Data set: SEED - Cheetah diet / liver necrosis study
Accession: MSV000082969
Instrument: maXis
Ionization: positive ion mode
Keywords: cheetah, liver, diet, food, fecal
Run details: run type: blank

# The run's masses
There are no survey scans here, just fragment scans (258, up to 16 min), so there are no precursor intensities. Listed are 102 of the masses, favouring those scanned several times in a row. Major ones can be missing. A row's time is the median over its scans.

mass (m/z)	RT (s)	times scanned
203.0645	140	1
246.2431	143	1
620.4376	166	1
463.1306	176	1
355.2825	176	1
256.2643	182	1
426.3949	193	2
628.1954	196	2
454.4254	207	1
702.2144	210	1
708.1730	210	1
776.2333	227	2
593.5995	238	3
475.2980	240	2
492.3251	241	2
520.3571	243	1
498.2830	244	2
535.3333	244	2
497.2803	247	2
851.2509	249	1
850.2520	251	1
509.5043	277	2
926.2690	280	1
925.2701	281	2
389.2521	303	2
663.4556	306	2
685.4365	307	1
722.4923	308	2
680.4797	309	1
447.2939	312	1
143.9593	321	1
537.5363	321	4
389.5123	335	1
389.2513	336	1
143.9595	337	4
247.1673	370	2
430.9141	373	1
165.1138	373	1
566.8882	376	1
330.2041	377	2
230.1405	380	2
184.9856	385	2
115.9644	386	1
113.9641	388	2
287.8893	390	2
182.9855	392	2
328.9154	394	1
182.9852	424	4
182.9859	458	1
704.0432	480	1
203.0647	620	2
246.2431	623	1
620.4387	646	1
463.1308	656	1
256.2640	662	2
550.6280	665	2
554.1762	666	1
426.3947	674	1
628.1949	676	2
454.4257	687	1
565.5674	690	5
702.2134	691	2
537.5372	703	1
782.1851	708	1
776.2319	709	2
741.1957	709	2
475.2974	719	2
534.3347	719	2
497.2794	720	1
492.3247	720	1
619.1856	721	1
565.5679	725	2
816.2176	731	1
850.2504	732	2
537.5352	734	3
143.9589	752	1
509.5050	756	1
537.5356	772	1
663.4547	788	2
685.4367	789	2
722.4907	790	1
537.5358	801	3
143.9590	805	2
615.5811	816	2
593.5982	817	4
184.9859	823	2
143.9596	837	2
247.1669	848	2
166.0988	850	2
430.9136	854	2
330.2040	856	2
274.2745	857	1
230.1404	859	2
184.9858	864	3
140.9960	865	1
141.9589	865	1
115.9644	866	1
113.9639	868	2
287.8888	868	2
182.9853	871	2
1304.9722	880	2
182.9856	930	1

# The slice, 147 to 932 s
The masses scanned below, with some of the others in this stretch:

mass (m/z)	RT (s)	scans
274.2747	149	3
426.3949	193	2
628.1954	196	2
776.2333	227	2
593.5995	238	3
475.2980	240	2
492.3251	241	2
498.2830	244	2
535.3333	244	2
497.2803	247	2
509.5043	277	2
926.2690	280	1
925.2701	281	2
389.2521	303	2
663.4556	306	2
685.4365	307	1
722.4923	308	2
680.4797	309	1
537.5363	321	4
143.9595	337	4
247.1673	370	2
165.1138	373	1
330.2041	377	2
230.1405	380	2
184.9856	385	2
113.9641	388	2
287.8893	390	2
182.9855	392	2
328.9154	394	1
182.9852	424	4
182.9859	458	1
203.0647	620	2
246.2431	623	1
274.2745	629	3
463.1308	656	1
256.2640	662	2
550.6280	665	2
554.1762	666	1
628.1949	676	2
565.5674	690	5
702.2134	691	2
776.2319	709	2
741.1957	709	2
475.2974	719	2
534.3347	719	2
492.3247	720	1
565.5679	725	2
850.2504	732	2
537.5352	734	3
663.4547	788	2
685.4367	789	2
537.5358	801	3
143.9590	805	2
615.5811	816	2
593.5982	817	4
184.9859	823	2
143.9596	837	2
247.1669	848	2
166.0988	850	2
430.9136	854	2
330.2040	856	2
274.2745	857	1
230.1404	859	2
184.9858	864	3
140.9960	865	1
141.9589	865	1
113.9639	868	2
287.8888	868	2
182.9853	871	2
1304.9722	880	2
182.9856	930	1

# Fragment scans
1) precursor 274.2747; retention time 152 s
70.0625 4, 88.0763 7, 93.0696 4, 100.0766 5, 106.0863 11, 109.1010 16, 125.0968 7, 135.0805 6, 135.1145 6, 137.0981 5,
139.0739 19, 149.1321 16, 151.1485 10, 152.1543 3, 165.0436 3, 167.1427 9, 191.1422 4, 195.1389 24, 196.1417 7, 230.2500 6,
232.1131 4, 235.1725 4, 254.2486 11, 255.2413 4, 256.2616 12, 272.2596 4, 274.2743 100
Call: Ion formula probably C16H36NO2+.

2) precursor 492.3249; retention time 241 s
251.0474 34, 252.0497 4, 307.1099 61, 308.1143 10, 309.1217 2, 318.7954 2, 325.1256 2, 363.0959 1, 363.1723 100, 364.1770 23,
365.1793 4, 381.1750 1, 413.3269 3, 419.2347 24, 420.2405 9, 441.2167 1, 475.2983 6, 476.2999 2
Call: Tentatively bis(2,4-ditert-butylphenyl) hydrogen phosphate, CC(C)(C)c1ccc(OP(=O)(O)Oc2ccc(C(C)(C)C)cc2C(C)(C)C)c(C(C)(C)C)c1 or a related isomer (C28H43O4P, [M+NH4]+). Estimated probability 0.51. Likely class: Organic phosphoric acids and derivatives.
Fragment ions:
- 251.0474 C12H12O4P+
- 307.1099 C16H20O4P+ loss of C12H27N
- 363.1723 C20H28O4P+ loss of C8H19N
- 419.2347 C24H36O4P+ loss of C4H11N
- 475.2983 C28H44O4P+ loss of NH3
Candidates for C28H43O4P [M+NH4]+, with the chance of each:
- bis(2,4-ditert-butylphenyl) hydrogen phosphate, CC(C)(C)c1ccc(OP(=O)(O)Oc2ccc(C(C)(C)C)cc2C(C)(C)C)c(C(C)(C)C)c1 0.43
- bis(2,6-ditert-butylphenyl) hydrogen phosphate, CC(C)(C)c1cccc(C(C)(C)C)c1OP(=O)(O)Oc1c(C(C)(C)C)cccc1C(C)(C)C 0.04
- bis(3,5-ditert-butylphenyl) hydrogen phosphate, CC(C)(C)c1cc(OP(=O)(O)Oc2cc(C(C)(C)C)cc(C(C)(C)C)c2)cc(C(C)(C)C)c1 0.03
- something else 0.50

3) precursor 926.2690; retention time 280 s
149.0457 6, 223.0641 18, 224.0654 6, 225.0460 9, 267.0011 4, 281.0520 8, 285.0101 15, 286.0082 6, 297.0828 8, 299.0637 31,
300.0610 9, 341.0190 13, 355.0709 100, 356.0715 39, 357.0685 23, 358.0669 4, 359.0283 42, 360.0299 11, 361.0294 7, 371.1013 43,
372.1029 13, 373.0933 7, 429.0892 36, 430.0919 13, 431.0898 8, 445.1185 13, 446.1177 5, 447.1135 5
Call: Likely siloxane background ion. Estimated probability 0.95.

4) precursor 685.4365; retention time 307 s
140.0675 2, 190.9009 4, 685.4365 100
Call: The ion is C42H63NaO4P+. Another ion of the same compound would help confirm this.

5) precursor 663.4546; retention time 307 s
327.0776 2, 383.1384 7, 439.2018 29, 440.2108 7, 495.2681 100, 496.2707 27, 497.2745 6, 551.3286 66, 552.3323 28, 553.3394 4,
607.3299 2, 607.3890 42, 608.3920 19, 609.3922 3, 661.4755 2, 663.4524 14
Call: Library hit: Tris(2,4-di-tert-butylphenyl)phosphate; C42H63O4P; [M+H]+; CC(C)(C)c1ccc(OP(=O)(Oc2ccc(C(C)(C)C)cc2C(C)(C)C)Oc2ccc(C(C)(C)C)cc2C(C)(C)C)c(C(C)(C)C)c1. No standard was run, so an isomer is possible. Class: Organic acids and derivatives / Organic phosphoric acids and derivatives.
Fragment ions:
- 327.0776 C18H16O4P+
- 439.2018 C26H32O4P+
- 495.2681 C30H40O4P+ loss of C12H24
- 551.3286 C34H48O4P+ loss of C8H16
- 607.3890 C38H56O4P+ loss of C4H8
- 663.4524 C42H64O4P+ (precursor)

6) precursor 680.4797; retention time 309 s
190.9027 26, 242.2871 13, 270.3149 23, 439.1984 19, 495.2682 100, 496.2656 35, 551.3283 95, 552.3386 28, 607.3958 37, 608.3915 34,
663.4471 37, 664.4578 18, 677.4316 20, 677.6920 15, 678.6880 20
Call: Elutes with scan 5, and the two masses fit one molecule, C42H63O4P, as [M+H]+ there and [M+NH4]+ here. So this ion is probably C42H67NO4P+.

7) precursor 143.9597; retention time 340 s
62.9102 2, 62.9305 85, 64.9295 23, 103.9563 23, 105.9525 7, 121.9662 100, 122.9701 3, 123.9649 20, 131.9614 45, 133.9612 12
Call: Likely inorganic or metal-containing ion. Estimated probability 0.80.

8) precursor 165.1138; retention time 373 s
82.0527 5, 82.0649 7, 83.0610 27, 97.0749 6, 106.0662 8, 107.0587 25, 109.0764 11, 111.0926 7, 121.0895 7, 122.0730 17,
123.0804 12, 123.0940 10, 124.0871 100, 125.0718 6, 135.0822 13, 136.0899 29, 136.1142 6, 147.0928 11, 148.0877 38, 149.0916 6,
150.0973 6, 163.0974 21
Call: Ion formula probably C8H13N4+. Estimated probability 0.86.
Fragment ions:
- 82.0649 C5H8N+ loss of C3H5N3
- 83.0610 C4H7N2+ loss of C4H6N2
- 106.0662 C7H8N+ loss of CH5N3
- 109.0764 C6H9N2+ loss of C2H4N2
- 111.0926 C6H11N2+ loss of C2H2N2
- 124.0871 C6H10N3+ loss of C2H3N
- 148.0877 C8H10N3+ loss of NH3

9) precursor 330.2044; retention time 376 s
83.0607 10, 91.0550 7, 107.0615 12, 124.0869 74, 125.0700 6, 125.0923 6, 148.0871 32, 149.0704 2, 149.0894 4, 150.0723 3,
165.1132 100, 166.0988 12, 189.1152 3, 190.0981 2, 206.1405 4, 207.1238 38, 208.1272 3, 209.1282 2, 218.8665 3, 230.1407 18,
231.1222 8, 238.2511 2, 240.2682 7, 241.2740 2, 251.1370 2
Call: Not annotated.

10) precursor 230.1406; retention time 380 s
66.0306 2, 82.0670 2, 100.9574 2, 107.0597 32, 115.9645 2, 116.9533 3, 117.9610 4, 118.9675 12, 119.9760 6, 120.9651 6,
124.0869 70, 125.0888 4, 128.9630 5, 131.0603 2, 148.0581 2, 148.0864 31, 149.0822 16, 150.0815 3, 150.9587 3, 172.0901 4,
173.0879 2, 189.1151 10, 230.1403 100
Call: Ion formula probably C12H16N5+. A better scan would help confirm this. Estimated probability 0.81.
Fragment ions:
- 107.0597 C6H7N2+ loss of C6H9N3
- 124.0869 C6H10N3+ loss of C6H6N2
- 148.0864 C8H10N3+ loss of C4H6N2
- 149.0822 C7H9N4+ loss of C5H7N
- 230.1403 C12H16N5+ (precursor)

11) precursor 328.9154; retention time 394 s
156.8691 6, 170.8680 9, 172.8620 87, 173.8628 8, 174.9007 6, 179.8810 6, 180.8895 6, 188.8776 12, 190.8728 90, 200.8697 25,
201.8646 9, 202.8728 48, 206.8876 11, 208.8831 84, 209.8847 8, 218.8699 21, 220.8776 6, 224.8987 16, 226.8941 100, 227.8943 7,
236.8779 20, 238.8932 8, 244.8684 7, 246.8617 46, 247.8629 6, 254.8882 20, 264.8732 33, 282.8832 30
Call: Likely inorganic or metal-containing ion. Estimated probability 0.80.

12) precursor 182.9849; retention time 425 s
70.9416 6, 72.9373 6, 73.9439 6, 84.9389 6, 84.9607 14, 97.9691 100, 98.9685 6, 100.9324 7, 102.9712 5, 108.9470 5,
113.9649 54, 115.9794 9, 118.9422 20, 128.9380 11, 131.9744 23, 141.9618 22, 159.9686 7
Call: Likely inorganic or metal-containing ion. Estimated probability 0.80.

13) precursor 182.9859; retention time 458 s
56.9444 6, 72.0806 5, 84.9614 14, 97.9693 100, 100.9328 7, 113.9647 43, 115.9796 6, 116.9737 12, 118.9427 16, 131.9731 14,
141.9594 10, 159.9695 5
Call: Likely inorganic or metal-containing ion. Estimated probability 0.80.

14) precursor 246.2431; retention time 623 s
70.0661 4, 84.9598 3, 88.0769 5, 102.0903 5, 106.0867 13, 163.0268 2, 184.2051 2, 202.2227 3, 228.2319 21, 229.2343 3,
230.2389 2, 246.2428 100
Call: Ion formula probably C14H32NO2+. This spectrum alone may not be enough to confirm it. Estimated probability 0.75.
Fragment ions:
- 228.2319 C14H30NO+ loss of H2O
- 246.2428 C14H32NO2+ (precursor)

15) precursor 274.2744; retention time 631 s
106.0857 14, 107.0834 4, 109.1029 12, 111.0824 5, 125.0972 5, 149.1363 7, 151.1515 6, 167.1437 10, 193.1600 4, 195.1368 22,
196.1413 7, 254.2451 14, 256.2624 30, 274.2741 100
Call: The ion is C16H36NO2+.

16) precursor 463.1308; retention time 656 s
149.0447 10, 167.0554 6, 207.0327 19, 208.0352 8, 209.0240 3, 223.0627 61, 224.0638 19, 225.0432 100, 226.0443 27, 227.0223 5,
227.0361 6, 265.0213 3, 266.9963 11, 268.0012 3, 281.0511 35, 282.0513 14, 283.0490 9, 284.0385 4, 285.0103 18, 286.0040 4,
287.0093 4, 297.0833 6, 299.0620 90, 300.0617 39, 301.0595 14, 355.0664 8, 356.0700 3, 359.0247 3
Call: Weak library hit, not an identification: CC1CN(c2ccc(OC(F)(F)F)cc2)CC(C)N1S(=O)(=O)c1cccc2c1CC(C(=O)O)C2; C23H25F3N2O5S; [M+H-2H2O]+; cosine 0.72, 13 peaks.

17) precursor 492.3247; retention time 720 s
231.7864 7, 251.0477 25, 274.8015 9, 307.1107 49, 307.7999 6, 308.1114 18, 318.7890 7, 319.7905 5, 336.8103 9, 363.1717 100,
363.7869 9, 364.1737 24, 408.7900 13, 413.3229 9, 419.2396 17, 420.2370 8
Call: Ion formula probably C28H47NO4P+. Another ion of the same compound would help confirm this. Estimated probability 0.87.
Fragment ions:
- 251.0477 C12H12O4P+
- 307.1107 C16H20O4P+ loss of C12H27N
- 363.1717 C20H28O4P+ loss of C8H19N

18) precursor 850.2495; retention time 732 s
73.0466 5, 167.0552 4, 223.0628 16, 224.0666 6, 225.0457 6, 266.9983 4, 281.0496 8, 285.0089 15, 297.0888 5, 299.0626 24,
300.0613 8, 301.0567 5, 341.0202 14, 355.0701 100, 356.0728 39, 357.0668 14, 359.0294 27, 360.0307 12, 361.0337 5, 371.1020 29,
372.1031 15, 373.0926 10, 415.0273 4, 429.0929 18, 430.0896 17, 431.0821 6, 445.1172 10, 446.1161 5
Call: Likely siloxane background ion. Estimated probability 0.95.

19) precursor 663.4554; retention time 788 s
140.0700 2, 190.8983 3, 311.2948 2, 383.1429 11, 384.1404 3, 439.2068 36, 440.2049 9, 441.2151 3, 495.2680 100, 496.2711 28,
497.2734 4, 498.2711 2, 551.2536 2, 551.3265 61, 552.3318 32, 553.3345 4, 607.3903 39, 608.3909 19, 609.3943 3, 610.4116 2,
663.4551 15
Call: [M+H]+, C42H63O4P, c1c(C(C)(C)C)ccc(OP(=O)(Oc2ccc(C(C)(C)C)cc2C(C)(C)C)Oc2ccc(C(C)(C)C)cc2C(C)(C)C)c1C(C)(C)C, Tris(2,4-di-tert-butylphenyl)phosphate [level 2] Regioisomers cannot be ruled out by MS2. Class: Organic acids and derivatives / Organic phosphoric acids and derivatives.
Fragment ions:
- 383.1429 C22H24O4P+
- 495.2680 C30H40O4P+ loss of C12H24
- 551.3265 C34H48O4P+ loss of C8H16
- 607.3903 C38H56O4P+ loss of C4H8
- 663.4551 C42H64O4P+ (precursor)

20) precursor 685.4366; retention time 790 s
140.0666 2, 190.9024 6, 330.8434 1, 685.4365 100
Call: Elutes with scan 19, and the two masses fit one molecule, C42H63O4P, as [M+H]+ there and [M+Na]+ here. The ion is then C42H63NaO4P+.

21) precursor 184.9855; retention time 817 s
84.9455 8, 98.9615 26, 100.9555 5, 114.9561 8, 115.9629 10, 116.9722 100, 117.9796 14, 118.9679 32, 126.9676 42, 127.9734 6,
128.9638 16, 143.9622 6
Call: Likely inorganic or metal-containing ion. Estimated probability 0.80.

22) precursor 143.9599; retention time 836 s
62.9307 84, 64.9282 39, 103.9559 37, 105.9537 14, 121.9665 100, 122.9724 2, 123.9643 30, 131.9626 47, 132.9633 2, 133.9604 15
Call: Likely inorganic or metal-containing ion. Estimated probability 0.80.

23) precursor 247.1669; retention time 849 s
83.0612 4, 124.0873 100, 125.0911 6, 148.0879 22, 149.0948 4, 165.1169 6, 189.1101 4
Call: Ion formula probably C12H19N6+. Estimated probability 0.74.
Fragment ions:
- 124.0873 C6H10N3+ loss of C6H9N3
- 148.0879 C8H10N3+ loss of C4H9N3

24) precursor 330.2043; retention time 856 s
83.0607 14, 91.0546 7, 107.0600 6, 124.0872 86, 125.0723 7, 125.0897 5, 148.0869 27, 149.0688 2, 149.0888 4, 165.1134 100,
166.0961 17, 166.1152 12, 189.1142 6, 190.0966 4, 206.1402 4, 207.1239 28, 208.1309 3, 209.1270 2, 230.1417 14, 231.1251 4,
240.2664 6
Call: Not annotated.

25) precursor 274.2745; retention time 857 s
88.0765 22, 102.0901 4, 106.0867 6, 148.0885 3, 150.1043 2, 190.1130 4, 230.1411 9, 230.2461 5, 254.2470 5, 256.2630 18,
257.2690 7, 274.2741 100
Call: Ion C16H36NO2+, likely [M+H]+ of C16H35NO2; structure open. Estimated probability 0.73. Likely class: Fatty Acyls.
Fragment ions:
- 88.0765 C4H10NO+ loss of C12H26O
- 106.0867 C4H12NO2+ loss of C12H24
- 256.2630 C16H34NO+ loss of H2O
- 274.2741 C16H36NO2+ (precursor)

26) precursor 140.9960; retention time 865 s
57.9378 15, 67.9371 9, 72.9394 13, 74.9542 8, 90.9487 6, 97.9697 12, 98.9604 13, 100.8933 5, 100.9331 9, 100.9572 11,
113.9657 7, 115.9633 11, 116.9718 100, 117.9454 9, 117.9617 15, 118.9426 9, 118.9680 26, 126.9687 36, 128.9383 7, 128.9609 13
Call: Likely inorganic or metal-containing ion. Estimated probability 0.65.

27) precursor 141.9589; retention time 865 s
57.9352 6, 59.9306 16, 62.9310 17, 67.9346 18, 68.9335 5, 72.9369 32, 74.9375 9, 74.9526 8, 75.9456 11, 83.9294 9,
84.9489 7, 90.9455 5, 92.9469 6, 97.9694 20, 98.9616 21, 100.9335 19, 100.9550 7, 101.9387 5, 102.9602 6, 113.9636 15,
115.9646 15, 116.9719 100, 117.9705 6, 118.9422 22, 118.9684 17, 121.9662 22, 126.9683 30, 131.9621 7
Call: Likely inorganic or metal-containing ion. Estimated probability 0.80.

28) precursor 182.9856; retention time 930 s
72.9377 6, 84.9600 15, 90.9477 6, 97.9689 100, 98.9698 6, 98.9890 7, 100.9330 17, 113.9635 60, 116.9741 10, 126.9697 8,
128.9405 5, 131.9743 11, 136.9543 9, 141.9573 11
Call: Likely inorganic or metal-containing ion. Estimated probability 0.80.

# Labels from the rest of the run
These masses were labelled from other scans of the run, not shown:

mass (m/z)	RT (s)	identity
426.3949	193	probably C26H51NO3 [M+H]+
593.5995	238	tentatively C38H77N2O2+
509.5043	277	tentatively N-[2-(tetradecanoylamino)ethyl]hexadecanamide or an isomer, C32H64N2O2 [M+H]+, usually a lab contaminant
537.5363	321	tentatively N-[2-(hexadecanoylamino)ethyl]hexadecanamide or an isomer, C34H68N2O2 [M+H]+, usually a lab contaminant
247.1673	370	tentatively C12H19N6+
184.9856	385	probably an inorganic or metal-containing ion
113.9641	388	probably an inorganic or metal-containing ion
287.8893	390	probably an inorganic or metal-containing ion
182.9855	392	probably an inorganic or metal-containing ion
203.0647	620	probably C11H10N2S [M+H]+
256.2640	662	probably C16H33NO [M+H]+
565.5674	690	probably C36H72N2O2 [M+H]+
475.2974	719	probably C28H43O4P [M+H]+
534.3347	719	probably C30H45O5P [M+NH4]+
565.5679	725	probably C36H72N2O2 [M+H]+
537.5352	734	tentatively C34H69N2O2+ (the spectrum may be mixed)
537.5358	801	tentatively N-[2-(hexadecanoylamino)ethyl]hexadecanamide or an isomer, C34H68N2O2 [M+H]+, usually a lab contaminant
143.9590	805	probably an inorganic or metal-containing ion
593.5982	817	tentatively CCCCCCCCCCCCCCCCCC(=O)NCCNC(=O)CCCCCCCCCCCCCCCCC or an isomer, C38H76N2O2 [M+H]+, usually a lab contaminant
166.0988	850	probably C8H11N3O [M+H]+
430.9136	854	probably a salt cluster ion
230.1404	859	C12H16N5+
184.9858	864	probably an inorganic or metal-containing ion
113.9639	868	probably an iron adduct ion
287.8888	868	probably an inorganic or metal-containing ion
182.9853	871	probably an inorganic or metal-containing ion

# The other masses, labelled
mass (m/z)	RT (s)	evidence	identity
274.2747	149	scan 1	tentatively C16H36NO2+
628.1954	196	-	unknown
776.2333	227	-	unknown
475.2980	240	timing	probably [M+H]+ of the molecule that gives 492.3251 (C28H43O4P), usually a lab contaminant
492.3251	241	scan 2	tentatively bis(2,4-ditert-butylphenyl) hydrogen phosphate or an isomer, C28H43O4P [M+NH4]+, usually a lab contaminant
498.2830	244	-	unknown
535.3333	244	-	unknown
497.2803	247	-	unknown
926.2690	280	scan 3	probably a siloxane background ion
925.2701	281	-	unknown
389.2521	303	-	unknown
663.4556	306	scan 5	putatively Tris(2,4-di-tert-butylphenyl)phosphate, C42H63O4P [M+H]+, usually a lab contaminant
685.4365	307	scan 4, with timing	probably [M+Na]+ of the molecule that gives 663.4556 (putatively Tris(2,4-di-tert-butylphenyl)phosphate), usually a lab contaminant
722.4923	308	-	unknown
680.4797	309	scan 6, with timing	probably [M+NH4]+ of the molecule that gives 663.4556 (putatively Tris(2,4-di-tert-butylphenyl)phosphate), usually a lab contaminant
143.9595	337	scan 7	probably an inorganic or metal-containing ion
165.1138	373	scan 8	tentatively C8H13N4+
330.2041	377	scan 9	unknown
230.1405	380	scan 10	tentatively C12H16N5+
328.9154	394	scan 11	probably an inorganic or metal-containing ion
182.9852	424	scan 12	probably an inorganic or metal-containing ion
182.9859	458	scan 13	probably an inorganic or metal-containing ion
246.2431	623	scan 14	tentatively C14H32NO2+
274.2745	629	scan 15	probably C16H36NO2+
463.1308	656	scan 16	unknown
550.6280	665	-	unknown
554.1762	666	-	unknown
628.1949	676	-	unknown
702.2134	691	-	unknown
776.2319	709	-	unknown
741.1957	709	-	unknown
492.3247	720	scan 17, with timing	probably [M+NH4]+ of the molecule that gives 475.2974 (C28H43O4P)
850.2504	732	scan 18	probably a siloxane background ion
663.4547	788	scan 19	putatively Tris(2,4-di-tert-butylphenyl)phosphate, C42H63O4P [M+H]+, usually a lab contaminant
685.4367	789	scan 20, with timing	probably [M+Na]+ of the molecule that gives 663.4547 (putatively Tris(2,4-di-tert-butylphenyl)phosphate), usually a lab contaminant
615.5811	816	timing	probably [M+Na]+ of the molecule that gives 593.5982 (C38H76N2O2), usually a lab contaminant
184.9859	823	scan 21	probably an inorganic or metal-containing ion
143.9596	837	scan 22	probably an inorganic or metal-containing ion
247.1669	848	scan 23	tentatively C12H19N6+
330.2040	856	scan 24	unknown
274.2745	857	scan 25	probably C16H35NO2 [M+H]+
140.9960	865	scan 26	probably an inorganic or metal-containing ion
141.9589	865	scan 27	probably an inorganic or metal-containing ion
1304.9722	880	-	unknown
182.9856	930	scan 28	probably an inorganic or metal-containing ion

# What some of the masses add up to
- At 241 s, 2 masses probably come from one molecule, tentatively bis(2,4-ditert-butylphenyl) hydrogen phosphate or an isomer (C28H43O4P), usually a lab contaminant: 492.3251 [M+NH4]+ and 475.2980 [M+H]+.
- At 306 s, 3 masses probably come from one molecule, putatively Tris(2,4-di-tert-butylphenyl)phosphate (C42H63O4P), usually a lab contaminant: 663.4556 [M+H]+, 685.4365 [M+Na]+ and 680.4797 [M+NH4]+.
- At 719 s, 2 masses probably come from one molecule, C28H43O4P: 475.2974 [M+H]+ and 492.3247 [M+NH4]+.
- At 788 s, 2 masses probably come from one molecule, putatively Tris(2,4-di-tert-butylphenyl)phosphate (C42H63O4P), usually a lab contaminant: 663.4547 [M+H]+ and 685.4367 [M+Na]+.
- At 817 s, 2 masses probably come from one molecule, tentatively CCCCCCCCCCCCCCCCCC(=O)NCCNC(=O)CCCCCCCCCCCCCCCCC or an isomer (C38H76N2O2), usually a lab contaminant: 593.5982 [M+H]+ and 615.5811 [M+Na]+.